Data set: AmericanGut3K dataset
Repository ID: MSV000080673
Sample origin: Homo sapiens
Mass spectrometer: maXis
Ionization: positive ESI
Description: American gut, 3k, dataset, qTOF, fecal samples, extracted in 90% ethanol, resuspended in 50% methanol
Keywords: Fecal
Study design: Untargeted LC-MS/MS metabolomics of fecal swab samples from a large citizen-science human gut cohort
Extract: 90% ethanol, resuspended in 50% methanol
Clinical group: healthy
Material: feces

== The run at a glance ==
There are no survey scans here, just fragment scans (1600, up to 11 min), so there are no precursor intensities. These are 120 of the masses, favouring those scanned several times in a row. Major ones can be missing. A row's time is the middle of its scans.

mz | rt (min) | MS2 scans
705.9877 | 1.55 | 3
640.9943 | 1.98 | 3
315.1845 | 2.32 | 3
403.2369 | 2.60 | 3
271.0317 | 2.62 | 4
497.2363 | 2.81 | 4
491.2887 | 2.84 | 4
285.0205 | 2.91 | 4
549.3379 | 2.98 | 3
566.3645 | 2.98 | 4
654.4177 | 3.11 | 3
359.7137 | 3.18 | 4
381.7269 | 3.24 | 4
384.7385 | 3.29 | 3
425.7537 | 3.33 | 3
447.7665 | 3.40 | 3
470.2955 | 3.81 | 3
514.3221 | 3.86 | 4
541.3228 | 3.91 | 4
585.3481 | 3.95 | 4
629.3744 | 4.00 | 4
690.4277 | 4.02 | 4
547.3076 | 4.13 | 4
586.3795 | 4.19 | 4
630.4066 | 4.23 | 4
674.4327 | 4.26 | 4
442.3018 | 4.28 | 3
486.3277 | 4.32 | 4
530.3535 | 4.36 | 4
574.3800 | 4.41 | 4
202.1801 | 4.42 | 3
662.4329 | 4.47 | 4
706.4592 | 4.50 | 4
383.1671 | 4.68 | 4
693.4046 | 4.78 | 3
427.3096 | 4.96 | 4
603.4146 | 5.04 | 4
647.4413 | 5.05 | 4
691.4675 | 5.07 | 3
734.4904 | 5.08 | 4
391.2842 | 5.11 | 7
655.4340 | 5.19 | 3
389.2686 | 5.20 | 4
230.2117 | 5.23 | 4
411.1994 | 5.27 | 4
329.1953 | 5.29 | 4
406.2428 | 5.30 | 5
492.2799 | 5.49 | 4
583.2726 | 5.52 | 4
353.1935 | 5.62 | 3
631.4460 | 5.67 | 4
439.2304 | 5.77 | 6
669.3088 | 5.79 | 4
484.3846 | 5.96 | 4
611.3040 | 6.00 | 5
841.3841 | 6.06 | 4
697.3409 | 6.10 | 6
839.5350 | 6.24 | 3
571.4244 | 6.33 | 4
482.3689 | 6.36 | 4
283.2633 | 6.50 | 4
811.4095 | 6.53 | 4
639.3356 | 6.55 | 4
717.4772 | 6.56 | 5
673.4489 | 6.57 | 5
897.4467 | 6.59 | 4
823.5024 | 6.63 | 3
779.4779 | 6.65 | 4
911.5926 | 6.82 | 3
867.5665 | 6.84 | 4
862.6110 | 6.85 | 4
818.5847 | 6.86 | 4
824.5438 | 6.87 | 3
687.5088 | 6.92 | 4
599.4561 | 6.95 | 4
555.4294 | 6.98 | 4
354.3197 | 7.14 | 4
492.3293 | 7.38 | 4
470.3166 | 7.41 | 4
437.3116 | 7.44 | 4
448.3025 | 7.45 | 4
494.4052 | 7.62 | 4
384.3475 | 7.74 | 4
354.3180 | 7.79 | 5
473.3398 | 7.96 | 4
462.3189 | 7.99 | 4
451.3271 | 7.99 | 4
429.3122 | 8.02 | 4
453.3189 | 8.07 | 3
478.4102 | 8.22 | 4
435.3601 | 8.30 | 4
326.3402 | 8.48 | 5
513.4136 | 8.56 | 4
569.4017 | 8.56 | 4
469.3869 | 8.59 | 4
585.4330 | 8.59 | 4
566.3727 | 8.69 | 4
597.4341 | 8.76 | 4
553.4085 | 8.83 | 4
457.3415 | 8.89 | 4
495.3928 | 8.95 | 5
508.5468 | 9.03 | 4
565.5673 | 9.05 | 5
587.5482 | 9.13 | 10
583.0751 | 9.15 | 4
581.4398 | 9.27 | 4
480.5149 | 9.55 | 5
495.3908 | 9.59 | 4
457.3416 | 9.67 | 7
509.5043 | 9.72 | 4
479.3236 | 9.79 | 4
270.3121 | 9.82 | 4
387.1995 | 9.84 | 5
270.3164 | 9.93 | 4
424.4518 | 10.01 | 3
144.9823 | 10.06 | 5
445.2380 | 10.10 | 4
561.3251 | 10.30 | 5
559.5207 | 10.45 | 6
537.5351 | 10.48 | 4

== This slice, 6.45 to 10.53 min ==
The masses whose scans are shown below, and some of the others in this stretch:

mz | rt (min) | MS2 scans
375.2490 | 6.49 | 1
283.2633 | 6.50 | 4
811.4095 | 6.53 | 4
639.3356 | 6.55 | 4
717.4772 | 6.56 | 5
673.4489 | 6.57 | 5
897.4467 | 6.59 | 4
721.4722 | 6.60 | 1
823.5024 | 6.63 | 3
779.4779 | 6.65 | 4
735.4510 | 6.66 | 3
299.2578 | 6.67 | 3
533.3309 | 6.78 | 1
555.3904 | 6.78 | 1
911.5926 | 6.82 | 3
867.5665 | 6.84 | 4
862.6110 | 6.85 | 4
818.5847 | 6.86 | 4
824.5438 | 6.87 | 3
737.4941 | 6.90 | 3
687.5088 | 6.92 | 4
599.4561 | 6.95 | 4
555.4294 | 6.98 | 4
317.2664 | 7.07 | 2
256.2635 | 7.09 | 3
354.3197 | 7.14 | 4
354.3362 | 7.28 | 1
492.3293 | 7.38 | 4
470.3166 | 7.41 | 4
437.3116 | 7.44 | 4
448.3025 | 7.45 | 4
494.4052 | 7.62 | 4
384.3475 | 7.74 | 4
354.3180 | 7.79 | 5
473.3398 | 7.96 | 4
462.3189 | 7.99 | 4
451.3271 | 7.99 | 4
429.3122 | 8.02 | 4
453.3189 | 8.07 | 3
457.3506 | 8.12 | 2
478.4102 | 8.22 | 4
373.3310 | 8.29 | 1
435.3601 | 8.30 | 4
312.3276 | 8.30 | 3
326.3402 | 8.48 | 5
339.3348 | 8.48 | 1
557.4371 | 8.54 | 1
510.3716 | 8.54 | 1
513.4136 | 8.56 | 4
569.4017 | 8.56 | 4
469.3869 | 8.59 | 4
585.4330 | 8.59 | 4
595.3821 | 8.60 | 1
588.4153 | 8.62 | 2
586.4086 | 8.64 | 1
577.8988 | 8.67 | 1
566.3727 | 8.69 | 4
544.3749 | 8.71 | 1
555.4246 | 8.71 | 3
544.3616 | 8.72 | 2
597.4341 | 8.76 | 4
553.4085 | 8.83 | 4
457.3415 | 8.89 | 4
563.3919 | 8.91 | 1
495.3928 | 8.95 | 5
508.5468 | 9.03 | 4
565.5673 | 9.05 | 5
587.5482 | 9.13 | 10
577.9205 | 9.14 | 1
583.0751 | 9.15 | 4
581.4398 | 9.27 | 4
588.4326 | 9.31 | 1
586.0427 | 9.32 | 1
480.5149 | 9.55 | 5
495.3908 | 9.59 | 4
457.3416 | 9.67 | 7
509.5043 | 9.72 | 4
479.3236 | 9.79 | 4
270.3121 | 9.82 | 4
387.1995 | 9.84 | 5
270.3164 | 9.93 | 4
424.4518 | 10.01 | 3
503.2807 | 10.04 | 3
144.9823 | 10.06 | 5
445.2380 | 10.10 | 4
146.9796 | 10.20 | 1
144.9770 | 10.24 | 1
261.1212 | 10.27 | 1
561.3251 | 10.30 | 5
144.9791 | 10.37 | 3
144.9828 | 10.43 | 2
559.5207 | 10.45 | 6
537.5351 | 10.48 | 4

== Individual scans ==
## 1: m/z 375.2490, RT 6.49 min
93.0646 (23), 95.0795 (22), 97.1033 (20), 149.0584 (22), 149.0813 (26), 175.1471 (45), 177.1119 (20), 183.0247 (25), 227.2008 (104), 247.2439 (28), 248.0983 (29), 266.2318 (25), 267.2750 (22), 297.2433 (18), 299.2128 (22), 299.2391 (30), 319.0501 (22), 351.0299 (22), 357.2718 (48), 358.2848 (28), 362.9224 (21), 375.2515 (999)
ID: Tentative composition C21H36NaO4+. This scan alone may not settle the call.

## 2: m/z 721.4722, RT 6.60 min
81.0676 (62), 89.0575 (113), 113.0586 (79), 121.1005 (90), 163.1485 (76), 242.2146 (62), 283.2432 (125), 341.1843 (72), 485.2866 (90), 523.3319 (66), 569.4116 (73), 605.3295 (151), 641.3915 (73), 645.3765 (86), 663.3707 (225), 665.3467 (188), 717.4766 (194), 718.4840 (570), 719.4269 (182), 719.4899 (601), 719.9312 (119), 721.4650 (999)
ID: Fragments with one fitting formula: 163.1485 C12H19+, 121.1005 C9H13+.

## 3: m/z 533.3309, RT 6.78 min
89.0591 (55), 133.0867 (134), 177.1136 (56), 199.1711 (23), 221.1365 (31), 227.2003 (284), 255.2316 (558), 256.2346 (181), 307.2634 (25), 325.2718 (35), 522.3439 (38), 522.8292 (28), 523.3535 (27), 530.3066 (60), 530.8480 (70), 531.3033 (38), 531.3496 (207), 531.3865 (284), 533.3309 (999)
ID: Tentative composition C27H49O10+. This spectrum alone may not be enough to confirm it.
Assigned peaks:
  533.3309 C27H49O10+ (precursor)
  325.2718 C20H37O3+
  307.2634 C20H35O2+
  255.2316 C16H31O2+
  227.2003 C14H27O2+
  221.1365 C10H21O5+
  133.0867 C6H13O3+
  89.0591 C4H9O2+

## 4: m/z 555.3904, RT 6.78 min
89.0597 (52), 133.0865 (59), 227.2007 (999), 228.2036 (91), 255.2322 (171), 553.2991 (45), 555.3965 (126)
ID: Fragments with one fitting formula: 133.0865 C6H13O3+, 89.0597 C4H9O2+.

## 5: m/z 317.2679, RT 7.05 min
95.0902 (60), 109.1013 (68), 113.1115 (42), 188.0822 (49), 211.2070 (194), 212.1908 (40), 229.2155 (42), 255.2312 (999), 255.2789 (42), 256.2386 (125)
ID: Tentative composition C18H37O4+. This scan alone may not settle the call.
Assigned peaks:
  255.2312 C16H31O2+ loss of C2H6O2
  229.2155 C14H29O2+ loss of C4H8O2
  109.1013 C8H13+
Possible structures for C18H36O4 [M+H]+ (probability):
  2-(2-hydroxyethoxy)ethyl tetradecanoate, CCCCCCCCCCCCCC(=O)OCCOCCO: 0.29
  2-[12-(1,3-dioxolan-2-yl)-2-methyldodecan-2-yl]oxyethanol, CC(C)(CCCCCCCCCCC1OCCO1)OCCO: 0.03
  other: 0.68

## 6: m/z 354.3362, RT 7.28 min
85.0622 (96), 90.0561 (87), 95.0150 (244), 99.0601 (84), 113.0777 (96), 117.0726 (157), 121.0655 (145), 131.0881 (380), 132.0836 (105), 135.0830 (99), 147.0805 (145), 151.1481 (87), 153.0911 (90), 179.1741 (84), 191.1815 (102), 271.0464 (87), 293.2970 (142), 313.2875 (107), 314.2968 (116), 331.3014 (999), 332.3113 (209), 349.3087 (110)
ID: Fragments with one fitting formula: 151.1481 C11H19+, 121.0655 C8H9O+.

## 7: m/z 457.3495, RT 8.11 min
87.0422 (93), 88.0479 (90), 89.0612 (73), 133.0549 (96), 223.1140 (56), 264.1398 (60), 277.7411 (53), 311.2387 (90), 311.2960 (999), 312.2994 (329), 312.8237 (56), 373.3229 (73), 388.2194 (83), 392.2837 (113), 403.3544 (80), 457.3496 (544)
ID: Tentative composition C26H49O6+. This scan alone may not settle the call.

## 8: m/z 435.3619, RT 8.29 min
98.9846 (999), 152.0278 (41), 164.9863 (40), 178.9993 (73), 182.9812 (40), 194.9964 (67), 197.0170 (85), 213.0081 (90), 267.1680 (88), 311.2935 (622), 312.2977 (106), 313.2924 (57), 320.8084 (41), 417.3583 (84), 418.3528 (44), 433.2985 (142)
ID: Tentative composition C24H52O4P+.
Assigned peaks:
  98.9846 H4O4P+
Possible structures for C24H51O4P [M+H]+ (probability):
  didodecyl hydrogen phosphate, CCCCCCCCCCCCOP(=O)(O)OCCCCCCCCCCCC: 0.49
  other: 0.51

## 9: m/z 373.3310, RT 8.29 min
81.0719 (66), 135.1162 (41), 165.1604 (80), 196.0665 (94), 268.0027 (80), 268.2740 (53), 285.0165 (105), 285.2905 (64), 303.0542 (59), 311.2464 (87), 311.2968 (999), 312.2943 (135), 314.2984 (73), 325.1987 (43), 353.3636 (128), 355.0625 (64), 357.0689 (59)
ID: Likely formula C22H44O4 ([M+H]+, ion C22H45O4+).

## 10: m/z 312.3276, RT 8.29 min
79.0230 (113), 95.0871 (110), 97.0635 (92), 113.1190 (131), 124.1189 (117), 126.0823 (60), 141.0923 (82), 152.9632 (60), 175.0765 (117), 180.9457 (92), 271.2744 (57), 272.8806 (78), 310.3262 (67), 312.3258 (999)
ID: Tentative composition C20H42NO+. This scan alone may not settle the call.

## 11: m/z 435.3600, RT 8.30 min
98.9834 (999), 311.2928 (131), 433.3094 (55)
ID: [M+H]+ of C24H51O4P; best candidate, uncertain: Tris(2-ethylhexyl)phosphate, CCCCC(CC)COP(=O)(OCC(CC)CCCC)OCC(CC)CCCC. This scan alone may not settle the call.
Assigned peaks:
  98.9834 H4O4P+
Possible structures for C24H51O4P [M+H]+ (probability):
  Tris(2-ethylhexyl)phosphate, CCCCC(CC)COP(=O)(OCC(CC)CCCC)OCC(CC)CCCC: 0.53
  trioctyl phosphate, CCCCCCCCOP(=O)(OCCCCCCCC)OCCCCCCCC: 0.06
  other: 0.41

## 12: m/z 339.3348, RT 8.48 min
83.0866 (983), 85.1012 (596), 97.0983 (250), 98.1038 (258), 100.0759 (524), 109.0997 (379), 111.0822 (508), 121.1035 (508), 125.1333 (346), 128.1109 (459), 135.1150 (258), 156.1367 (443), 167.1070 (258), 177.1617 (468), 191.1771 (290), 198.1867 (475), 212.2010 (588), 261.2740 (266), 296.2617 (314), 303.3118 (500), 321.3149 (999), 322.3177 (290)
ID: Tentative composition C21H43N2O+. This scan alone may not settle the call.

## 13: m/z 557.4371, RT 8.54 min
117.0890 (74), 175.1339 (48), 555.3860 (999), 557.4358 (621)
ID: Tentative composition C30H62NaO7+. This ion alone may not settle the call.

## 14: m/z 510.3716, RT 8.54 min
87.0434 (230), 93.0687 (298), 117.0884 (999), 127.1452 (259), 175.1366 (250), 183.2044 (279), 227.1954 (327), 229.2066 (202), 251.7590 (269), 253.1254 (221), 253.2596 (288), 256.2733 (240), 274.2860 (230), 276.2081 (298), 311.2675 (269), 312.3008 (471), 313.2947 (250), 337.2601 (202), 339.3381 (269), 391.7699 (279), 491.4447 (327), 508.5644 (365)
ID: Fragments with one fitting formula: 87.0434 C4H7O2+.

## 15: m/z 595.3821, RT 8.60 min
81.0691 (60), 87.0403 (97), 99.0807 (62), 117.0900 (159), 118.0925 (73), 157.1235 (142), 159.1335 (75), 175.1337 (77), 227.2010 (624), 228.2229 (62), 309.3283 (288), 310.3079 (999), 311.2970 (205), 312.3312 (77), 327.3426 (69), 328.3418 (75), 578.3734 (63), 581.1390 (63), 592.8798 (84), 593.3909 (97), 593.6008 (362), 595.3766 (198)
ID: Fragments with one fitting formula: 99.0807 C6H11O+, 81.0691 C6H9+.

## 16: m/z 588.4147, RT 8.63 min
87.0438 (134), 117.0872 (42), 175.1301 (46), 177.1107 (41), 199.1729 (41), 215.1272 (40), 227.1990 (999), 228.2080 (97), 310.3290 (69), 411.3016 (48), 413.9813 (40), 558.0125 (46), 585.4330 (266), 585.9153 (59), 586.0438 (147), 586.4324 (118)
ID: Tentative composition C31H58NO9+. This scan alone may not settle the call.
Assigned peaks:
  227.1990 C14H27O2+
  215.1272 C11H19O4+
  87.0438 C4H7O2+

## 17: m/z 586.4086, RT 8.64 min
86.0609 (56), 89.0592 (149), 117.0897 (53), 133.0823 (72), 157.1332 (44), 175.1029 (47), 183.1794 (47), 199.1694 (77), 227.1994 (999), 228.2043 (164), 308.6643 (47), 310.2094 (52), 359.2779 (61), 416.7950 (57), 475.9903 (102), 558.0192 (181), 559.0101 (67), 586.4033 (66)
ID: Fragments with one fitting formula: 89.0592 C4H9O2+, 86.0609 C4H8NO+.

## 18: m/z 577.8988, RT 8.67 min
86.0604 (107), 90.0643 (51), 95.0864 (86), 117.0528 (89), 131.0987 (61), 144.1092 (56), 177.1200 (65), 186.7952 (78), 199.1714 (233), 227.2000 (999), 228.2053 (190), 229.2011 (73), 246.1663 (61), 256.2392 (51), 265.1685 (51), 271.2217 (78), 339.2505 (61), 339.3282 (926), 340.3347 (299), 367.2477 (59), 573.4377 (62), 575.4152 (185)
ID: Fragments with one fitting formula: 95.0864 C7H11+, 86.0604 C4H8NO+.

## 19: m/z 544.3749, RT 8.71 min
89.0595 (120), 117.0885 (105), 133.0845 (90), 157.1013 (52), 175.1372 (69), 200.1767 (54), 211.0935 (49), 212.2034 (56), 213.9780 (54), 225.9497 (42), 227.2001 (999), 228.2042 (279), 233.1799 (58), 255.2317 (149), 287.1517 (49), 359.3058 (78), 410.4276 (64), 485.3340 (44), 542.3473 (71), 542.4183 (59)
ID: Fragments with one fitting formula: 157.1013 C12H13+, 89.0595 C4H9O2+.

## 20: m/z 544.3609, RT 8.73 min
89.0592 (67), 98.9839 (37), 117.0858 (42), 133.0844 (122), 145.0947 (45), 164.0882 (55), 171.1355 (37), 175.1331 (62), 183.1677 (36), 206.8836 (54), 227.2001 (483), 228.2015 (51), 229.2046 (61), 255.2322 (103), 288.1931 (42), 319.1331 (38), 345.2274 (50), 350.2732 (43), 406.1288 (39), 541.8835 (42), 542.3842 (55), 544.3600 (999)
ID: Fragments with one fitting formula: 89.0592 C4H9O2+.

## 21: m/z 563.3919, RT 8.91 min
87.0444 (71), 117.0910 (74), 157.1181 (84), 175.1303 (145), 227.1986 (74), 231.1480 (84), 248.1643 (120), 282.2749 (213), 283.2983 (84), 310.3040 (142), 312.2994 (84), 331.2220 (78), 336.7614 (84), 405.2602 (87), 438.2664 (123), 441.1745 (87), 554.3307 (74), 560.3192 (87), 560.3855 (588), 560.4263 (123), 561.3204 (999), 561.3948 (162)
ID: Tentative composition C33H55O7+. This scan alone may not settle the call. Some main peaks are unassigned, so the spectrum may be mixed.

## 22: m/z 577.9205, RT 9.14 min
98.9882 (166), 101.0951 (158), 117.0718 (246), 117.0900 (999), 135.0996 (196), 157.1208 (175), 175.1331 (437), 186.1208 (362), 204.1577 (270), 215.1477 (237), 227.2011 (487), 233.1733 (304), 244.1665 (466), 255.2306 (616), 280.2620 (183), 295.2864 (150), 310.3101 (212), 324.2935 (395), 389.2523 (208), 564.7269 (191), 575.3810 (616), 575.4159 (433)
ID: No annotation.

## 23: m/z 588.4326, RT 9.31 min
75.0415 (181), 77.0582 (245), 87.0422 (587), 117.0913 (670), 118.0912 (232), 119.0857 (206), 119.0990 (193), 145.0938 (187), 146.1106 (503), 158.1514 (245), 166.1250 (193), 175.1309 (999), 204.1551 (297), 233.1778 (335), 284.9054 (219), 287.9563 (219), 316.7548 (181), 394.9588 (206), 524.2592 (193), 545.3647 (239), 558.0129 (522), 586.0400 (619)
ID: Fragments with one fitting formula: 119.0857 C9H11+, 117.0913 C6H13O2+.

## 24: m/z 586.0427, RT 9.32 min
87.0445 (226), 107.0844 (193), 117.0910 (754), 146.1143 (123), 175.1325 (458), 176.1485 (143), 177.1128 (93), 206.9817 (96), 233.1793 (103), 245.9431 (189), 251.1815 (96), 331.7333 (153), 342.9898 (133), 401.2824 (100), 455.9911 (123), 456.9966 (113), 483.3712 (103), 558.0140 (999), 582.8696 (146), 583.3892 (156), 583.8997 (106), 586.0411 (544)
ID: Fragments with one fitting formula: 117.0910 C6H13O2+, 87.0445 C4H7O2+.

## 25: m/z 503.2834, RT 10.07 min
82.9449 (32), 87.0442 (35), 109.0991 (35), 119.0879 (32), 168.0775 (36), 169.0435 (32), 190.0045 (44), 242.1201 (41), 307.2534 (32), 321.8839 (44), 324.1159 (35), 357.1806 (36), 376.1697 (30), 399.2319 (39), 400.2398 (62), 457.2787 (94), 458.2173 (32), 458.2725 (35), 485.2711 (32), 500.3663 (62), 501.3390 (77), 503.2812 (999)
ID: Mass differences fit H2O to 485.2711, CH2O2 to 457.2787. Fragments with one fitting formula: 87.0442 C4H7O2+.

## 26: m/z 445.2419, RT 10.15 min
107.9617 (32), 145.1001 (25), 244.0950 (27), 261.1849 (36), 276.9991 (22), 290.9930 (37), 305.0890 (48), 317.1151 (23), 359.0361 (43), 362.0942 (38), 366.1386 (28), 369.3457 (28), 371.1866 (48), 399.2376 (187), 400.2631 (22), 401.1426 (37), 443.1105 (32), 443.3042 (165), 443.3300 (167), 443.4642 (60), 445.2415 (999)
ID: Mass differences fit CH2O2 to 399.2376. Fragments with one fitting formula: 145.1001 C11H13+.

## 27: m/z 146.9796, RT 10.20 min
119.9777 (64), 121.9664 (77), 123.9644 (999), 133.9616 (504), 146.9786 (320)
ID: Likely inorganic or metal-containing ion.

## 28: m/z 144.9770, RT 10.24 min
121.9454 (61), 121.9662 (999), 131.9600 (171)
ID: Likely inorganic or metal-containing ion.

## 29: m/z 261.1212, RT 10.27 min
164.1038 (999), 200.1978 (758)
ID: Tentative composition C12H18N2NaO3+. This scan alone may not settle the call.
Assigned peaks:
  164.1038 C8H15NNaO+ loss of C4H3NO2

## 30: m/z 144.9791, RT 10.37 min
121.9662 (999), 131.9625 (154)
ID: Likely inorganic or metal-containing ion. This scan alone may not settle the call.

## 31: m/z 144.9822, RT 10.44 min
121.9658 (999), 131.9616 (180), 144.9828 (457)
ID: Likely inorganic or metal-containing ion.

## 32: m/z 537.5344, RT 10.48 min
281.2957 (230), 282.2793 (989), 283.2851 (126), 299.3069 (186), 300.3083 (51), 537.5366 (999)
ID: Tentatively N-[2-(hexadecanoylamino)ethyl]hexadecanamide, CCCCCCCCCCCCCCCC(=O)NCCNC(=O)CCCCCCCCCCCCCCC or a related isomer (C34H68N2O2, [M+H]+). Class: Fatty Acyls.
Assigned peaks:
  537.5366 C34H69N2O2+ (precursor)
  299.3069 C18H39N2O+
  282.2793 C18H36NO+
  281.2957 C18H37N2+

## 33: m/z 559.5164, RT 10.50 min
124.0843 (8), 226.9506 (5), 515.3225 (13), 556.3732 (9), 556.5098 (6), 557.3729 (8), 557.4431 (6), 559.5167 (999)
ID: Comes out with scan 32, and together they fit one molecule, C34H68N2O2, as [M+H]+ there and [M+Na]+ here. So this ion is probably C34H68N2NaO2+.

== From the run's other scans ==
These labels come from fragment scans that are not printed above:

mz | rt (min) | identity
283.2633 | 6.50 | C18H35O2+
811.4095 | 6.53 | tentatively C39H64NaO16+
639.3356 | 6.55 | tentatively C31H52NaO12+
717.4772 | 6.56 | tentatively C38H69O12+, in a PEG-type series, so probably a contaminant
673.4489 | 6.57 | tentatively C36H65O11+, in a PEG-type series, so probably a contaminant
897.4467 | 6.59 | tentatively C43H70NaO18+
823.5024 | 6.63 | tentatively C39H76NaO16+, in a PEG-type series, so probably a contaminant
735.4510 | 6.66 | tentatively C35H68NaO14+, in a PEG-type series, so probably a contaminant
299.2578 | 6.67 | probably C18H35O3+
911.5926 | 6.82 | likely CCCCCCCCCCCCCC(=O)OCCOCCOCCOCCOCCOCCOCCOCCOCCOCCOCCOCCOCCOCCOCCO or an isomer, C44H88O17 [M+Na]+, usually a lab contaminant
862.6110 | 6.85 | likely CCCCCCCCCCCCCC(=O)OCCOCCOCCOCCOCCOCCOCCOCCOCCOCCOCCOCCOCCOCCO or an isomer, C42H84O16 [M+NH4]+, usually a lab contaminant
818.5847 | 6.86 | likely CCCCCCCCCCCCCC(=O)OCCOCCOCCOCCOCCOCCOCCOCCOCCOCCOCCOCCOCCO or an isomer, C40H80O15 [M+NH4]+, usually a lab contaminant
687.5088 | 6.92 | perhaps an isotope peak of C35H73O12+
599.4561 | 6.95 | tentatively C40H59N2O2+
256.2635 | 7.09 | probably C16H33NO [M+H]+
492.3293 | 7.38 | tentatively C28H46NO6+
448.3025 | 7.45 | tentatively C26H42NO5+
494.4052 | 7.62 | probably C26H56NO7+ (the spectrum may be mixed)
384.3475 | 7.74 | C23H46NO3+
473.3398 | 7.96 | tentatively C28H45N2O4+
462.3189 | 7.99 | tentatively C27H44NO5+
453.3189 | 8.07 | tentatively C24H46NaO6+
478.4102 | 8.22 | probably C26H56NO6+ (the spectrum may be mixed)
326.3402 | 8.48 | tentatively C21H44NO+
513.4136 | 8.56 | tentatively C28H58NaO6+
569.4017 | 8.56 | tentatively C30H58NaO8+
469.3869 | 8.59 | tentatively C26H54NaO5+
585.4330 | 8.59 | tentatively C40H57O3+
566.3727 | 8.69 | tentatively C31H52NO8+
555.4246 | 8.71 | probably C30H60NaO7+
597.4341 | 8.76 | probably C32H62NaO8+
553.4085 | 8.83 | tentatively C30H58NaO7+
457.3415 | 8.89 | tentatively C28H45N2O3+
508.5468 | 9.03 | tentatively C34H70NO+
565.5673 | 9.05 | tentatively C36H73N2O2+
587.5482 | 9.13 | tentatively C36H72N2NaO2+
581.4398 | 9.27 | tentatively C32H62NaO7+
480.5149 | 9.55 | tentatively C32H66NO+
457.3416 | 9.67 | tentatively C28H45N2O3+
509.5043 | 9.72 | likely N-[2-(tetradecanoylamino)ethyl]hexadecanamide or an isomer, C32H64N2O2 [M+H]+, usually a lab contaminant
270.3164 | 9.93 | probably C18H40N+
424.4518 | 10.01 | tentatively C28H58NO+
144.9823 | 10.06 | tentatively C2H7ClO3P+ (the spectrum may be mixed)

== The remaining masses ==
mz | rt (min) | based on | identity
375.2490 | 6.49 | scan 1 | tentatively C21H36NaO4+
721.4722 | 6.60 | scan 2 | unassigned
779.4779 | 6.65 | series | likely an ethoxylated polymer, one of a series with steps of C2H4O
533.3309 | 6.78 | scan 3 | tentatively C27H49O10+, in a PEG-type series, so probably a contaminant
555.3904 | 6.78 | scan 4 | unassigned
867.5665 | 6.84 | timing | probably [M+Na]+ of the molecule that gives 862.6110 (C42H84O16), usually a lab contaminant
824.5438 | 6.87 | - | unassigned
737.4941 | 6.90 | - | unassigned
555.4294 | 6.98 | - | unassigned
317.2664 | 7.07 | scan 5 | tentatively C18H37O4+
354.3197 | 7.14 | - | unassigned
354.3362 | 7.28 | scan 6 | unassigned
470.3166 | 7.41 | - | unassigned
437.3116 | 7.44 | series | likely an ethoxylated polymer, one of a series with steps of C2H4O
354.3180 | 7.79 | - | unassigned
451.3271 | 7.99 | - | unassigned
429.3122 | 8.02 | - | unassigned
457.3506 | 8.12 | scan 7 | tentatively C26H49O6+
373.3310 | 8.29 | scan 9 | probably C22H44O4 [M+H]+
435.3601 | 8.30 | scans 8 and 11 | tentatively Tris(2-ethylhexyl)phosphate, C24H51O4P [M+H]+, usually a lab contaminant
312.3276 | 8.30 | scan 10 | tentatively C20H42NO+
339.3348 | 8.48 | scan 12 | tentatively C21H43N2O+
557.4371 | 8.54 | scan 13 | tentatively C30H62NaO7+
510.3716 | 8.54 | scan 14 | unassigned
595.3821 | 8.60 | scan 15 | unassigned
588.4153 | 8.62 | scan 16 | tentatively C31H58NO9+
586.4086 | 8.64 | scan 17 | unassigned
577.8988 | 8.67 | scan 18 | unassigned
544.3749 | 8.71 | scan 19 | unassigned
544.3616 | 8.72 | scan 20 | unassigned
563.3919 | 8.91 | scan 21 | tentatively C33H55O7+ (the spectrum may be mixed)
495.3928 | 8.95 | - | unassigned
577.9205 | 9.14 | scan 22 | unassigned
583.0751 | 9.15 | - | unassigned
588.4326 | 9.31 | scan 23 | unassigned
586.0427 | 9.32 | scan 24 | unassigned
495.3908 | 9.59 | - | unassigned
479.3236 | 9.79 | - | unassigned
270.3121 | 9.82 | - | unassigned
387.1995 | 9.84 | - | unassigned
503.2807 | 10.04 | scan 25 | unassigned
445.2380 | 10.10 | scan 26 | unassigned
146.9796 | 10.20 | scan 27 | probably an inorganic or metal-containing ion
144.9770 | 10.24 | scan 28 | probably an inorganic or metal-containing ion
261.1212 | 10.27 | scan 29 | tentatively C12H18N2NaO3+
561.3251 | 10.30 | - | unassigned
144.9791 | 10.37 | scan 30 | probably an inorganic or metal-containing ion
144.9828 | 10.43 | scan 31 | probably an inorganic or metal-containing ion
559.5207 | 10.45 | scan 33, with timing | probably [M+Na]+ of the molecule that gives 537.5351 (tentatively N-[2-(hexadecanoylamino)ethyl]hexadecanamide or an isomer), usually a lab contaminant
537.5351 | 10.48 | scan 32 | tentatively N-[2-(hexadecanoylamino)ethyl]hexadecanamide or an isomer, C34H68N2O2 [M+H]+, usually a lab contaminant

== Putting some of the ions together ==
- At 6.85 min, 2 masses probably come from one molecule, likely CCCCCCCCCCCCCC(=O)OCCOCCOCCOCCOCCOCCOCCOCCOCCOCCOCCOCCOCCOCCO or an isomer (C42H84O16), usually a lab contaminant: 862.6110 [M+NH4]+ and 867.5665 [M+Na]+.
- At 10.48 min, 2 masses probably come from one molecule, tentatively N-[2-(hexadecanoylamino)ethyl]hexadecanamide or an isomer (C34H68N2O2), usually a lab contaminant: 537.5351 [M+H]+ and 559.5207 [M+Na]+.